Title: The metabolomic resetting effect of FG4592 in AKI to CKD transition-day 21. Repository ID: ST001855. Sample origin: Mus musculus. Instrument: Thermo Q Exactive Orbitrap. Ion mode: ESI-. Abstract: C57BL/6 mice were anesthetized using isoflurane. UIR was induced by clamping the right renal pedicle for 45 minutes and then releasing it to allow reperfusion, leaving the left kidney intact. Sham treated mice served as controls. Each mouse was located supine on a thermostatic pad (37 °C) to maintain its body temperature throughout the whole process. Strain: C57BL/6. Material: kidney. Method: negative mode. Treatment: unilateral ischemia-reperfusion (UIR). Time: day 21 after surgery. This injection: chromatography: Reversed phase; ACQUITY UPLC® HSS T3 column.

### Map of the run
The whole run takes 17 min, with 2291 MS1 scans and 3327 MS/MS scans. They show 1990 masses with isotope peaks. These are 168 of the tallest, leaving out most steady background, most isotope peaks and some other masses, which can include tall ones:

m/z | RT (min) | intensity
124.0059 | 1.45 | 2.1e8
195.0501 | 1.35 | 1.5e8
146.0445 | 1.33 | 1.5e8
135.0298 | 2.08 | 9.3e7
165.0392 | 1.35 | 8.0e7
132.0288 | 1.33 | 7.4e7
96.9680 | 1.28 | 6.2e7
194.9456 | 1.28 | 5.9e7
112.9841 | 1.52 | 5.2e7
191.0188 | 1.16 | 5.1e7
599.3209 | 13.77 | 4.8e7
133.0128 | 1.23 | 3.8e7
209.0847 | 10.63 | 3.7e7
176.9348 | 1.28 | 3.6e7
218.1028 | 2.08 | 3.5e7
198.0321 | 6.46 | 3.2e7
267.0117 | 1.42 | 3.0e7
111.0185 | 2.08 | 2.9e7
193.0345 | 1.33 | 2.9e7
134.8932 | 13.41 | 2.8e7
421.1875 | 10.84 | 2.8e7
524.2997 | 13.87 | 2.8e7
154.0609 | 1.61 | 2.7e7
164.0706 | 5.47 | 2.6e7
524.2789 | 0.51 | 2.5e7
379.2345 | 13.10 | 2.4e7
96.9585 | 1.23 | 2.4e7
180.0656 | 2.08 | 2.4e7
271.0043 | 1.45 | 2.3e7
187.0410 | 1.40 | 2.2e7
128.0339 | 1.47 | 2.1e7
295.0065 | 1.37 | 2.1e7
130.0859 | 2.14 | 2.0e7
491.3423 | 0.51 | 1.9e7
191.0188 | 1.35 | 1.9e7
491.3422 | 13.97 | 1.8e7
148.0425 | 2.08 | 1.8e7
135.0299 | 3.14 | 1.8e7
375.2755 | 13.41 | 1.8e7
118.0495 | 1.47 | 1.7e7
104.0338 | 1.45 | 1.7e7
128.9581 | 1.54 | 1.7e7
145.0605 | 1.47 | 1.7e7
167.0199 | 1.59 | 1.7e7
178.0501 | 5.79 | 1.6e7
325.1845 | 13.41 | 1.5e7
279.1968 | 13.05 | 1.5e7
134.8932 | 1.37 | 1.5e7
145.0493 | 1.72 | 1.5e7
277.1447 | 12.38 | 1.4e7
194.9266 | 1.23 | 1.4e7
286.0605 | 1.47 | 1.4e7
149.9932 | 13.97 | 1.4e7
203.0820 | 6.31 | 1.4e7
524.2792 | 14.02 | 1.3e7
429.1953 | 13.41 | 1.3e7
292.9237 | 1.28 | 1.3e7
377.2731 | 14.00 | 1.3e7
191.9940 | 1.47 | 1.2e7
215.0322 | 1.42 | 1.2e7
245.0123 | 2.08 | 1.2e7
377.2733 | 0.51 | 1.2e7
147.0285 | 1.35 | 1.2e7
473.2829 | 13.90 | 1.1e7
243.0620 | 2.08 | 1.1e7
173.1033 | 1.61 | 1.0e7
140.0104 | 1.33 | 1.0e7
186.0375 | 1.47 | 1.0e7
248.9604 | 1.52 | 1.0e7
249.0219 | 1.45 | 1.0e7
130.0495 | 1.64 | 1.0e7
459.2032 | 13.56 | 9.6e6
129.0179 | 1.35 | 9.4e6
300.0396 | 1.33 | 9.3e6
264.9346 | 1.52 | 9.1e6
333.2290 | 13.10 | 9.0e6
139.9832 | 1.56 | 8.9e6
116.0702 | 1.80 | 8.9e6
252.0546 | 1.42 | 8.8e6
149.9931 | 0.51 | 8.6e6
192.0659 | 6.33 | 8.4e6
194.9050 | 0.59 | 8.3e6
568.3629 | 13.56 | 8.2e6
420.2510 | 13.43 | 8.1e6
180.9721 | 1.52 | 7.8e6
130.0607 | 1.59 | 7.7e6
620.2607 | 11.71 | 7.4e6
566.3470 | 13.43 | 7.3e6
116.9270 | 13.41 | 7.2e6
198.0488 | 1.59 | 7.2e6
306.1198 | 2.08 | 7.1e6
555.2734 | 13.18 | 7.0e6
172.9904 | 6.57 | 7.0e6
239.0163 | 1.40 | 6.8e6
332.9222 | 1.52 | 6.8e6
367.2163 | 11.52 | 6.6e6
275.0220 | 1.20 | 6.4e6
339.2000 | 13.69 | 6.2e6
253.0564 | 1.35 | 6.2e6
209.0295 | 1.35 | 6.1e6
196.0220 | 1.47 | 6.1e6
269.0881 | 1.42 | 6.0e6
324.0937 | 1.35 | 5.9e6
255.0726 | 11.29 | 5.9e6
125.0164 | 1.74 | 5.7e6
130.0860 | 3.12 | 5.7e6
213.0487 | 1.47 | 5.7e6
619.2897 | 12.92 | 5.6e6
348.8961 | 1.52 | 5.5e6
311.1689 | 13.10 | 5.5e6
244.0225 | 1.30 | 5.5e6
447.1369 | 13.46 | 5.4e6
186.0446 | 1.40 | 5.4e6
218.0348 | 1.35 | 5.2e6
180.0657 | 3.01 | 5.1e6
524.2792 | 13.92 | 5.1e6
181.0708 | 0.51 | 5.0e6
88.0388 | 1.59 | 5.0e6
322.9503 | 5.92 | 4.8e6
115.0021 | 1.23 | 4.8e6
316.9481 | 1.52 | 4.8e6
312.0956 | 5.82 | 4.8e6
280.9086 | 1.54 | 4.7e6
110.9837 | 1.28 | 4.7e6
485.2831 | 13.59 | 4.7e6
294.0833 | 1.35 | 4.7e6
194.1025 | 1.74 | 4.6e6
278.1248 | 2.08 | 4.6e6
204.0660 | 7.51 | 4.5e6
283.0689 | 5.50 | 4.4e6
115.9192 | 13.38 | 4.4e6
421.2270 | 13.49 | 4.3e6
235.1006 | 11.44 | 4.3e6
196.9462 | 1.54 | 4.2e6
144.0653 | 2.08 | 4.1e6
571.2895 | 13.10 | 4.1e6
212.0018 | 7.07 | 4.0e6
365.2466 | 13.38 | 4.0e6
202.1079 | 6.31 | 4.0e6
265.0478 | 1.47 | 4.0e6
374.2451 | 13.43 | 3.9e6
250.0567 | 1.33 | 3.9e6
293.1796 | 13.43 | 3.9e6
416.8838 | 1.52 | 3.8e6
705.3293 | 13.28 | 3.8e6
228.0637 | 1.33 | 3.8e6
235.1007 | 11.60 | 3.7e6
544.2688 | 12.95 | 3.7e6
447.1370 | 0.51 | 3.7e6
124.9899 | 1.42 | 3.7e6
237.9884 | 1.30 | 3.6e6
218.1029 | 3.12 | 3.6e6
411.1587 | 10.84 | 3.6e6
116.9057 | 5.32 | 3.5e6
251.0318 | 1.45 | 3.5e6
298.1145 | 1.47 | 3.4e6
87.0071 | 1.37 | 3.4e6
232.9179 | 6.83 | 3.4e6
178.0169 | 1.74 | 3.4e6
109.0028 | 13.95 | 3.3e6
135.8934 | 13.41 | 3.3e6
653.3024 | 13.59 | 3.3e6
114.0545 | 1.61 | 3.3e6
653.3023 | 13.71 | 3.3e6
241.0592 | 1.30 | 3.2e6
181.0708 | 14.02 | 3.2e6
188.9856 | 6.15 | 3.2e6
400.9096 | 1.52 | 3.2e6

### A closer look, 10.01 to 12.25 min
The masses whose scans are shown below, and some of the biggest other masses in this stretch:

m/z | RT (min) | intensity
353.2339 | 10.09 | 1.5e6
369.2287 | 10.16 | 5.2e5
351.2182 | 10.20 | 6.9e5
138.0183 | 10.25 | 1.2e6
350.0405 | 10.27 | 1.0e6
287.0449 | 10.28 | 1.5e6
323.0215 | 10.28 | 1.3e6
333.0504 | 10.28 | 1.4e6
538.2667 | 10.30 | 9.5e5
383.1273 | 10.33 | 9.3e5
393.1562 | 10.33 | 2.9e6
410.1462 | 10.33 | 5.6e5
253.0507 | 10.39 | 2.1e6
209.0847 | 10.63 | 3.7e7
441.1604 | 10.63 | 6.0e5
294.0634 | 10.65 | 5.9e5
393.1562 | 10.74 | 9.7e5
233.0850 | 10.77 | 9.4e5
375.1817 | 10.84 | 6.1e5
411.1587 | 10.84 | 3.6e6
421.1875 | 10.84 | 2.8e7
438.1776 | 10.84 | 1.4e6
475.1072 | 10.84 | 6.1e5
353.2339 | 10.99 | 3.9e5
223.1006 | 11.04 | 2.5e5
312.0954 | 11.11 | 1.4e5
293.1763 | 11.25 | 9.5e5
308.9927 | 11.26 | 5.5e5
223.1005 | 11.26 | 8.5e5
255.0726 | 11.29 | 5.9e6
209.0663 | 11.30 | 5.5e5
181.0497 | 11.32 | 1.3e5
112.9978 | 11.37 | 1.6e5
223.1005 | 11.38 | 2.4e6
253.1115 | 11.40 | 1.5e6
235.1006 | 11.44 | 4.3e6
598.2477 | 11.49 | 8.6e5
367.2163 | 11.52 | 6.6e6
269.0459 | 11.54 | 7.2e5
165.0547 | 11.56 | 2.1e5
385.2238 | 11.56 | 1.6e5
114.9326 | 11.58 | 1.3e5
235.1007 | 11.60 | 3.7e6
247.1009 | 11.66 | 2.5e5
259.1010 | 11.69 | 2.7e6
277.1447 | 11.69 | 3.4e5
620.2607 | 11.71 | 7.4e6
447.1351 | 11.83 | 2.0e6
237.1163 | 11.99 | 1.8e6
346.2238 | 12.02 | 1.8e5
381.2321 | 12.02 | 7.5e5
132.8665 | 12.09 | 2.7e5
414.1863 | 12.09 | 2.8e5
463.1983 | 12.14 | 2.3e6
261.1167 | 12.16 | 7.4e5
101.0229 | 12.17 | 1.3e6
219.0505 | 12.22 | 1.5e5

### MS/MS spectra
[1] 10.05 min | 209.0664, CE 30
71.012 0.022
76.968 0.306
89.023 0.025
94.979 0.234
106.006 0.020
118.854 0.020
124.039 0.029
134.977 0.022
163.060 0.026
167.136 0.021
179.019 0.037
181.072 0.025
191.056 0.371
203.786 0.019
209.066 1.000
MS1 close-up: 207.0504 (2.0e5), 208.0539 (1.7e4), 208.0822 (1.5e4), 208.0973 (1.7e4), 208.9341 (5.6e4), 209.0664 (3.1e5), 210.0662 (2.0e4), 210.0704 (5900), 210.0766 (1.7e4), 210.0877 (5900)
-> Mass differences fit H2O to 191.056. By mass alone: 89.023 C3H5O3-, 71.012 C3H3O2-.

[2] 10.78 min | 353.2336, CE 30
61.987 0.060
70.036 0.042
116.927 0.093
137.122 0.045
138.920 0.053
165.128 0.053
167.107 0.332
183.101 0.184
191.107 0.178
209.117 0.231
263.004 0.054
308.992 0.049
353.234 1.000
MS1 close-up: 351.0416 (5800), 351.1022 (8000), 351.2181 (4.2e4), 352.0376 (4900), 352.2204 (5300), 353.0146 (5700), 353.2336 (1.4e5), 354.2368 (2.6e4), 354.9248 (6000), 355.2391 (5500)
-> Ranked ion formulas (unconfirmed): C20H33O5- 0.53. Assuming C20H33O5-: assigned ions: 209.117 C12H17O3-, 191.107 C12H15O2-, 183.101 C10H15O3-, 167.107 C10H15O2-, 165.128 C11H17O-.

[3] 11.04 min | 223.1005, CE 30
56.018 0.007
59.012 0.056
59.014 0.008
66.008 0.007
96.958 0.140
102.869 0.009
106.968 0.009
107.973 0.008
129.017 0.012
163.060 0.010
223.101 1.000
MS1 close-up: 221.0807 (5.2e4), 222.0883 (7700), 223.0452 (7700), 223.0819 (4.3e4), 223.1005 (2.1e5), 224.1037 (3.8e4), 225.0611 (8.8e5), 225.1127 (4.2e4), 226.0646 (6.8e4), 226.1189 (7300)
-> Ion formula probably C9H19O4S-. Confidence 0.64. Class: Organic sulfuric acids and derivatives.
Assigned peaks:
m/z 59.012 C2H3O2- loss of C7H16O2S
m/z 59.014 C2H3O2- loss of C7H16O2S
m/z 96.958 HO4S- loss of C9H18
m/z 223.101 C9H19O4S- (precursor)

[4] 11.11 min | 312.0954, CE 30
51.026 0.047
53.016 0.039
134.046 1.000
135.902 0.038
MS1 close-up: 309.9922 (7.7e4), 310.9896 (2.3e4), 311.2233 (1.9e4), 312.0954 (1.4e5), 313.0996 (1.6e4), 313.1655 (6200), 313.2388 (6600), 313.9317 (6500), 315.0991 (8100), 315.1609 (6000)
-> Ion formula probably C11H14N5O6-. Confidence 0.52.

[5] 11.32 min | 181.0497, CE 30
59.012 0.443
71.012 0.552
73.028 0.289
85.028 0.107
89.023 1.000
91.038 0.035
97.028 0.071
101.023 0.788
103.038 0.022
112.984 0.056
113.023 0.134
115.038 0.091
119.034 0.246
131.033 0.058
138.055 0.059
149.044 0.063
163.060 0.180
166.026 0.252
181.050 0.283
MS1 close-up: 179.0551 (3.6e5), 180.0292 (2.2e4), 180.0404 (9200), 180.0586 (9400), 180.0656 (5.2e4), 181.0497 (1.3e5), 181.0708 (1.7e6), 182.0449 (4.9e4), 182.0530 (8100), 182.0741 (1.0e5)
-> Ion formula C9H9O4-; adduct and structure open. Confidence 1.00.
Assigned peaks:
m/z 59.012 C2H3O2- loss of C7H6O2
m/z 71.012 C3H3O2- loss of C6H6O2
m/z 73.028 C3H5O2- loss of C6H4O2
m/z 85.028 C4H5O2- loss of C5H4O2
m/z 89.023 C3H5O3- loss of C6H4O
m/z 97.028 C5H5O2- loss of C4H4O2
m/z 101.023 C4H5O3- loss of C5H4O
m/z 113.023 C5H5O3- loss of C4H4O
m/z 115.038 C5H7O3- loss of C4H2O
m/z 131.033 C5H7O4- loss of C4H2
m/z 181.050 C9H9O4- (precursor)

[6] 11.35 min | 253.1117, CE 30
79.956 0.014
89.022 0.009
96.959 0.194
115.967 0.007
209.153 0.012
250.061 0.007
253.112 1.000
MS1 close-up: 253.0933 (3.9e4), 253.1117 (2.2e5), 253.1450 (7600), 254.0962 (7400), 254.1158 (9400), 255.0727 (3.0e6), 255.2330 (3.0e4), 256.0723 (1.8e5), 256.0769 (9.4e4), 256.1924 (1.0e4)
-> Ranked ion formulas (unconfirmed): C10H21O5S- 0.25.

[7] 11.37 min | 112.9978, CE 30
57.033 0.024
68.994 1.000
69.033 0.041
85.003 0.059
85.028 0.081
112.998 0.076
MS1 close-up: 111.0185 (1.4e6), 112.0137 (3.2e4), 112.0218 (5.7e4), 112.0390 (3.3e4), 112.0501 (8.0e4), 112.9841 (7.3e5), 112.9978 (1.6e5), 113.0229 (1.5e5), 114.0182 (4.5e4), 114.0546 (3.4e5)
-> Likely formula C3H2N2O3 ([M-H]-, ion C3HN2O3-). Some main peaks are unassigned, so the spectrum may be mixed. The spectrum may be mixed.

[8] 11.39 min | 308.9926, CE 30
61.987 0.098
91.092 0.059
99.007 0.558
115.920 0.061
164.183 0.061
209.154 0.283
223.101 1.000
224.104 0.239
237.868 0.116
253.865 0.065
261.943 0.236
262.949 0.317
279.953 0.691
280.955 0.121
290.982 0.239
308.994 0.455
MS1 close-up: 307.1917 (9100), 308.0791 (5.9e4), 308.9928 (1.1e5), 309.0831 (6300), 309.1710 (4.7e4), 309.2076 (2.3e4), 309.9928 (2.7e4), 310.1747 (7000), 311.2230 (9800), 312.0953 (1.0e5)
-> Reads as inorganic or metal-containing ion. This scan alone may not settle the call. Confidence 0.78.

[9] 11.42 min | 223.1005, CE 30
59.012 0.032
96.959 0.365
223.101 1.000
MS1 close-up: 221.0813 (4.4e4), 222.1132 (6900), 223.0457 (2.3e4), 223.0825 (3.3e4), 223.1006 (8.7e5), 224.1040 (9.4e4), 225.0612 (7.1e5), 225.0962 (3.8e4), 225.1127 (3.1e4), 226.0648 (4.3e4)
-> Ion formula probably C9H19O4S-. Confidence 0.64. Class: Organic sulfuric acids and derivatives.
Assigned peaks:
m/z 59.012 C2H3O2- loss of C7H16O2S
m/z 96.959 HO4S- loss of C9H18
m/z 223.101 C9H19O4S- (precursor)

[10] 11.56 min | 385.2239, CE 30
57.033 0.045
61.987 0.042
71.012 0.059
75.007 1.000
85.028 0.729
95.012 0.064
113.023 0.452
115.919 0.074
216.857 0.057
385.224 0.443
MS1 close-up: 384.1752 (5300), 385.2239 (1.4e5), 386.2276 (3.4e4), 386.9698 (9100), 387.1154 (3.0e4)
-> Likely formula C20H34O7 ([M-H]-, ion C20H33O7-). Confidence 0.97.
Assigned peaks:
m/z 57.033 C3H5O-
m/z 71.012 C3H3O2-
m/z 75.007 C2H3O3-
m/z 85.028 C4H5O2-
m/z 95.012 C5H3O2-
m/z 113.023 C5H5O3-

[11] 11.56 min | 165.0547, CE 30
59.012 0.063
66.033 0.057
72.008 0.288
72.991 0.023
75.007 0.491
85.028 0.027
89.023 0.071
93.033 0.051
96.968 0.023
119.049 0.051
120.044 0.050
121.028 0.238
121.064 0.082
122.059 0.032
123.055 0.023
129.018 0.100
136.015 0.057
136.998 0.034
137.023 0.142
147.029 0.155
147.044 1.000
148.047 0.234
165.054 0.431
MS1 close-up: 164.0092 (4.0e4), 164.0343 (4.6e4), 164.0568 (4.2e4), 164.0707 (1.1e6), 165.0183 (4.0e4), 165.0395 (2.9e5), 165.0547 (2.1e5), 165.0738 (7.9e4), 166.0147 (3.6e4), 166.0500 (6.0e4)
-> Ion formula C9H9O3-; adduct and structure open. Confidence 1.00.
Assigned peaks:
m/z 59.012 C2H3O2- loss of C7H6O
m/z 75.007 C2H3O3- loss of C7H6
m/z 89.023 C3H5O3- loss of C6H4
m/z 93.033 C6H5O- loss of C3H4O2
m/z 119.049 C8H7O- loss of CH2O2
m/z 121.028 C7H5O2- loss of C2H4O
m/z 121.064 C8H9O- loss of CO2
m/z 137.023 C7H5O3- loss of C2H4
m/z 147.044 C9H7O2- loss of H2O
m/z 165.054 C9H9O3- (precursor)

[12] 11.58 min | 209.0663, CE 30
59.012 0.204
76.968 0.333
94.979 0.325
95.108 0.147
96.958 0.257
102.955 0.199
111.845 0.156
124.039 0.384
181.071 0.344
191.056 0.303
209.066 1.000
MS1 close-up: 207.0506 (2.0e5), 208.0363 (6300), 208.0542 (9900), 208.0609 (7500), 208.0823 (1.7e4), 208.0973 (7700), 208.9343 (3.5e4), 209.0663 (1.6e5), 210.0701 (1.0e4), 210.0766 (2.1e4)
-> Ion formula probably C7H13O7-. Another ion of the same compound would help confirm this.

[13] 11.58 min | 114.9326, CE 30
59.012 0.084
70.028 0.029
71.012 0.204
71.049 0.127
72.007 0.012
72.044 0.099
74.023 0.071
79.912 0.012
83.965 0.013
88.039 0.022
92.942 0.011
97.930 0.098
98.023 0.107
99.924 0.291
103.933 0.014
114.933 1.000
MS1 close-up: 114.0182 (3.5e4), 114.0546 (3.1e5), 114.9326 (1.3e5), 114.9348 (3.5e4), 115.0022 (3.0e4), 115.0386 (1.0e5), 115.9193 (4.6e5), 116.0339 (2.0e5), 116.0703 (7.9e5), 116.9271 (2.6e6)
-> No confident match or formula. The spectrum may be mixed.

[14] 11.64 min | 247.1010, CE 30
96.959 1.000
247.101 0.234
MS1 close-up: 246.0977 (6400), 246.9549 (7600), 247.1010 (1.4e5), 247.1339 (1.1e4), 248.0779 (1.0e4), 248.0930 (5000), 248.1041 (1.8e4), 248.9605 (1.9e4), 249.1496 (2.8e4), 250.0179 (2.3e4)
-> Ranked ion formulas (unconfirmed): C11H19O4S- 0.27.

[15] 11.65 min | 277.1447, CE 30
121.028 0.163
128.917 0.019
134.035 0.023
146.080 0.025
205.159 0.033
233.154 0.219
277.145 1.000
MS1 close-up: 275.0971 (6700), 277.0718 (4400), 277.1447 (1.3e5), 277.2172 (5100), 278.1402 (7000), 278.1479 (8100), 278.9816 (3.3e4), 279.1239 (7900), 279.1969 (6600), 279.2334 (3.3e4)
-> Likely formula C16H22O4 ([M-H]-, ion C16H21O4-). Confidence 0.93. Class: Benzene and substituted derivatives. This scan alone may not settle the call.
Assigned peaks:
m/z 121.028 C7H5O2- loss of C9H16O2
m/z 205.159 C14H21O- loss of C2O3
m/z 233.154 C15H21O2- loss of CO2
m/z 277.145 C16H21O4- (precursor)
Ranked candidates for C16H22O4 [M-H]-:
Mono(2-ethylhexyl) terephthalate, CCCCC(CC)COC(=O)c1ccc(C(=O)O)cc1 (0.06)
3-(2-ethylhexoxycarbonyl)benzoic acid, CCCCC(CC)COC(=O)c1cccc(C(=O)O)c1 (0.04)
not listed (0.90)

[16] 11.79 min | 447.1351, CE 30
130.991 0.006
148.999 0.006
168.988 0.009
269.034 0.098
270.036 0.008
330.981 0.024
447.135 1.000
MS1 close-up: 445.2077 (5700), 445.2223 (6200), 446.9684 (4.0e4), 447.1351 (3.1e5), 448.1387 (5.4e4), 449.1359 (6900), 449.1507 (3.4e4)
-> Ranked ion formulas (unconfirmed): C14H28N2O12P- 0.20.

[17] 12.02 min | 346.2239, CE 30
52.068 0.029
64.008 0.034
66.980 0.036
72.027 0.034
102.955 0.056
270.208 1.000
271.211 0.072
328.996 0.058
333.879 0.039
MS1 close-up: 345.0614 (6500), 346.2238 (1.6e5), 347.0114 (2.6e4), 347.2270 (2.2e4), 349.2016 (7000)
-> Ranked ion formulas (unconfirmed): C17H32NO6- 0.17.

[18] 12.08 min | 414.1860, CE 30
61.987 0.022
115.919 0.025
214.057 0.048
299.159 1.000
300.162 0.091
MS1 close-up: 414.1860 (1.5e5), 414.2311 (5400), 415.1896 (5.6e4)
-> Ranked ion formulas (unconfirmed): C16H33NO9P- 0.27; C18H28N3O8- 0.16.

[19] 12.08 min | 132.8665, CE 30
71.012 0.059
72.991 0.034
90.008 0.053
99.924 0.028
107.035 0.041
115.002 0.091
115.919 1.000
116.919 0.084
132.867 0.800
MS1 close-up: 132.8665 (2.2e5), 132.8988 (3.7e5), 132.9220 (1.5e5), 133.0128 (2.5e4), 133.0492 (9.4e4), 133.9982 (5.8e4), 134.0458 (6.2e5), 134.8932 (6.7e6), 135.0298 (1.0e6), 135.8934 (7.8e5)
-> Not annotated. The spectrum may be mixed.

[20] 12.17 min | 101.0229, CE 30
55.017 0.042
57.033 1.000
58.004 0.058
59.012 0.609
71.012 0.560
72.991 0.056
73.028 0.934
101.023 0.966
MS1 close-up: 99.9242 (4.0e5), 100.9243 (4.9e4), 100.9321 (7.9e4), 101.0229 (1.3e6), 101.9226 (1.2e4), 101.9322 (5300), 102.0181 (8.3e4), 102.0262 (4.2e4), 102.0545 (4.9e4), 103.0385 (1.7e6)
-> Ion formula probably C4H5O3-. Possibly formed in the source. Confidence 0.78.
Assigned peaks:
m/z 55.017 C3H3O- loss of CH2O2
m/z 57.033 C3H5O- loss of CO2
m/z 59.012 C2H3O2- loss of C2H2O
m/z 71.012 C3H3O2- loss of CH2O
m/z 72.991 C2HO3- loss of C2H4
m/z 73.028 C3H5O2- loss of CO
m/z 101.023 C4H5O3- (precursor)

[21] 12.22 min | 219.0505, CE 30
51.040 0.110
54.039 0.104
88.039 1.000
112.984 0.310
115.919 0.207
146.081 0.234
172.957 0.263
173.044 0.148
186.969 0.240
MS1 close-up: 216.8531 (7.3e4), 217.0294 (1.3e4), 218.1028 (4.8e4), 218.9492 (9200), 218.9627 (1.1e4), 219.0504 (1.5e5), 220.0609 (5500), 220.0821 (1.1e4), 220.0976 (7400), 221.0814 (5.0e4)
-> Mass differences fit CH2O2 to 173.044. By mass alone: 88.039 C3H6NO2-.

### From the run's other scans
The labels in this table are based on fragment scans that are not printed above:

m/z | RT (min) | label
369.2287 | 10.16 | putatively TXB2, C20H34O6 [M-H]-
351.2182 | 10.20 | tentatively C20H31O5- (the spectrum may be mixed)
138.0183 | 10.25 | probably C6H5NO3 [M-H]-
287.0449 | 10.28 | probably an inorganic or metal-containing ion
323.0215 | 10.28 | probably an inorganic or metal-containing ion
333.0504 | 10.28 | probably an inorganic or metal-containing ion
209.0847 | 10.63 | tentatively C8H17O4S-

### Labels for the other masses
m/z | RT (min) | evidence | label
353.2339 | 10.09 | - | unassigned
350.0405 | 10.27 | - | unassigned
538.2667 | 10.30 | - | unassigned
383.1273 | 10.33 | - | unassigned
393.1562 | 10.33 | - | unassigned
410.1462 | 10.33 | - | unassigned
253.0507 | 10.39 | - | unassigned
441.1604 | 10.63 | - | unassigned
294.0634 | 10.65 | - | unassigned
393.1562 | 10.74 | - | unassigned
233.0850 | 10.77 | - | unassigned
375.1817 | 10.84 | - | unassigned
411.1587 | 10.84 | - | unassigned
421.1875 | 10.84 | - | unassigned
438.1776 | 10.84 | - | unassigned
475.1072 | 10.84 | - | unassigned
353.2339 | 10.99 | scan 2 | unassigned
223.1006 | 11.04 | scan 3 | tentatively C9H19O4S-
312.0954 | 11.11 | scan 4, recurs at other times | tentatively C11H14N5O6- (perhaps background, or a peak's tail)
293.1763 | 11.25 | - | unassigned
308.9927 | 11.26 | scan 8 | probably an inorganic or metal-containing ion
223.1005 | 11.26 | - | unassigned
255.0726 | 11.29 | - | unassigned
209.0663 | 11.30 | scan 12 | tentatively C7H13O7-
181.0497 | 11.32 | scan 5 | C9H9O4-
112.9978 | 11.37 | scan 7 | probably C3H2N2O3 [M-H]- (the spectrum may be mixed)
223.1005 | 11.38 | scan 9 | tentatively C9H19O4S-
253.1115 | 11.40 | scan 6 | unassigned
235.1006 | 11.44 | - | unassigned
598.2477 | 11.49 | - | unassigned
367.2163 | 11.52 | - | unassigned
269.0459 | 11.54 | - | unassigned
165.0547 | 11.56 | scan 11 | C9H9O3-
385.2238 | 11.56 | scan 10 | probably C20H34O7 [M-H]-
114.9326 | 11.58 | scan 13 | unassigned
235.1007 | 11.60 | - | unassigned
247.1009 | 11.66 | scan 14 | unassigned
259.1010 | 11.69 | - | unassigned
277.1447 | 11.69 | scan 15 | probably C16H22O4 [M-H]-
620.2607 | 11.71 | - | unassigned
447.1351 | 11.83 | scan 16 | unassigned
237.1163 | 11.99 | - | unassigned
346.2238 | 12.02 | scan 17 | unassigned
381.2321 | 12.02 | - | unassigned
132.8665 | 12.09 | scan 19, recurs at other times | unassigned (perhaps background, or a peak's tail)
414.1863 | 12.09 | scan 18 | unassigned
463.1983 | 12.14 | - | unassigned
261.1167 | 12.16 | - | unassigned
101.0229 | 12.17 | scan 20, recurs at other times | tentatively C4H5O3- (perhaps background, or a peak's tail)
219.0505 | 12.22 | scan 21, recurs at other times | unassigned (perhaps background, or a peak's tail)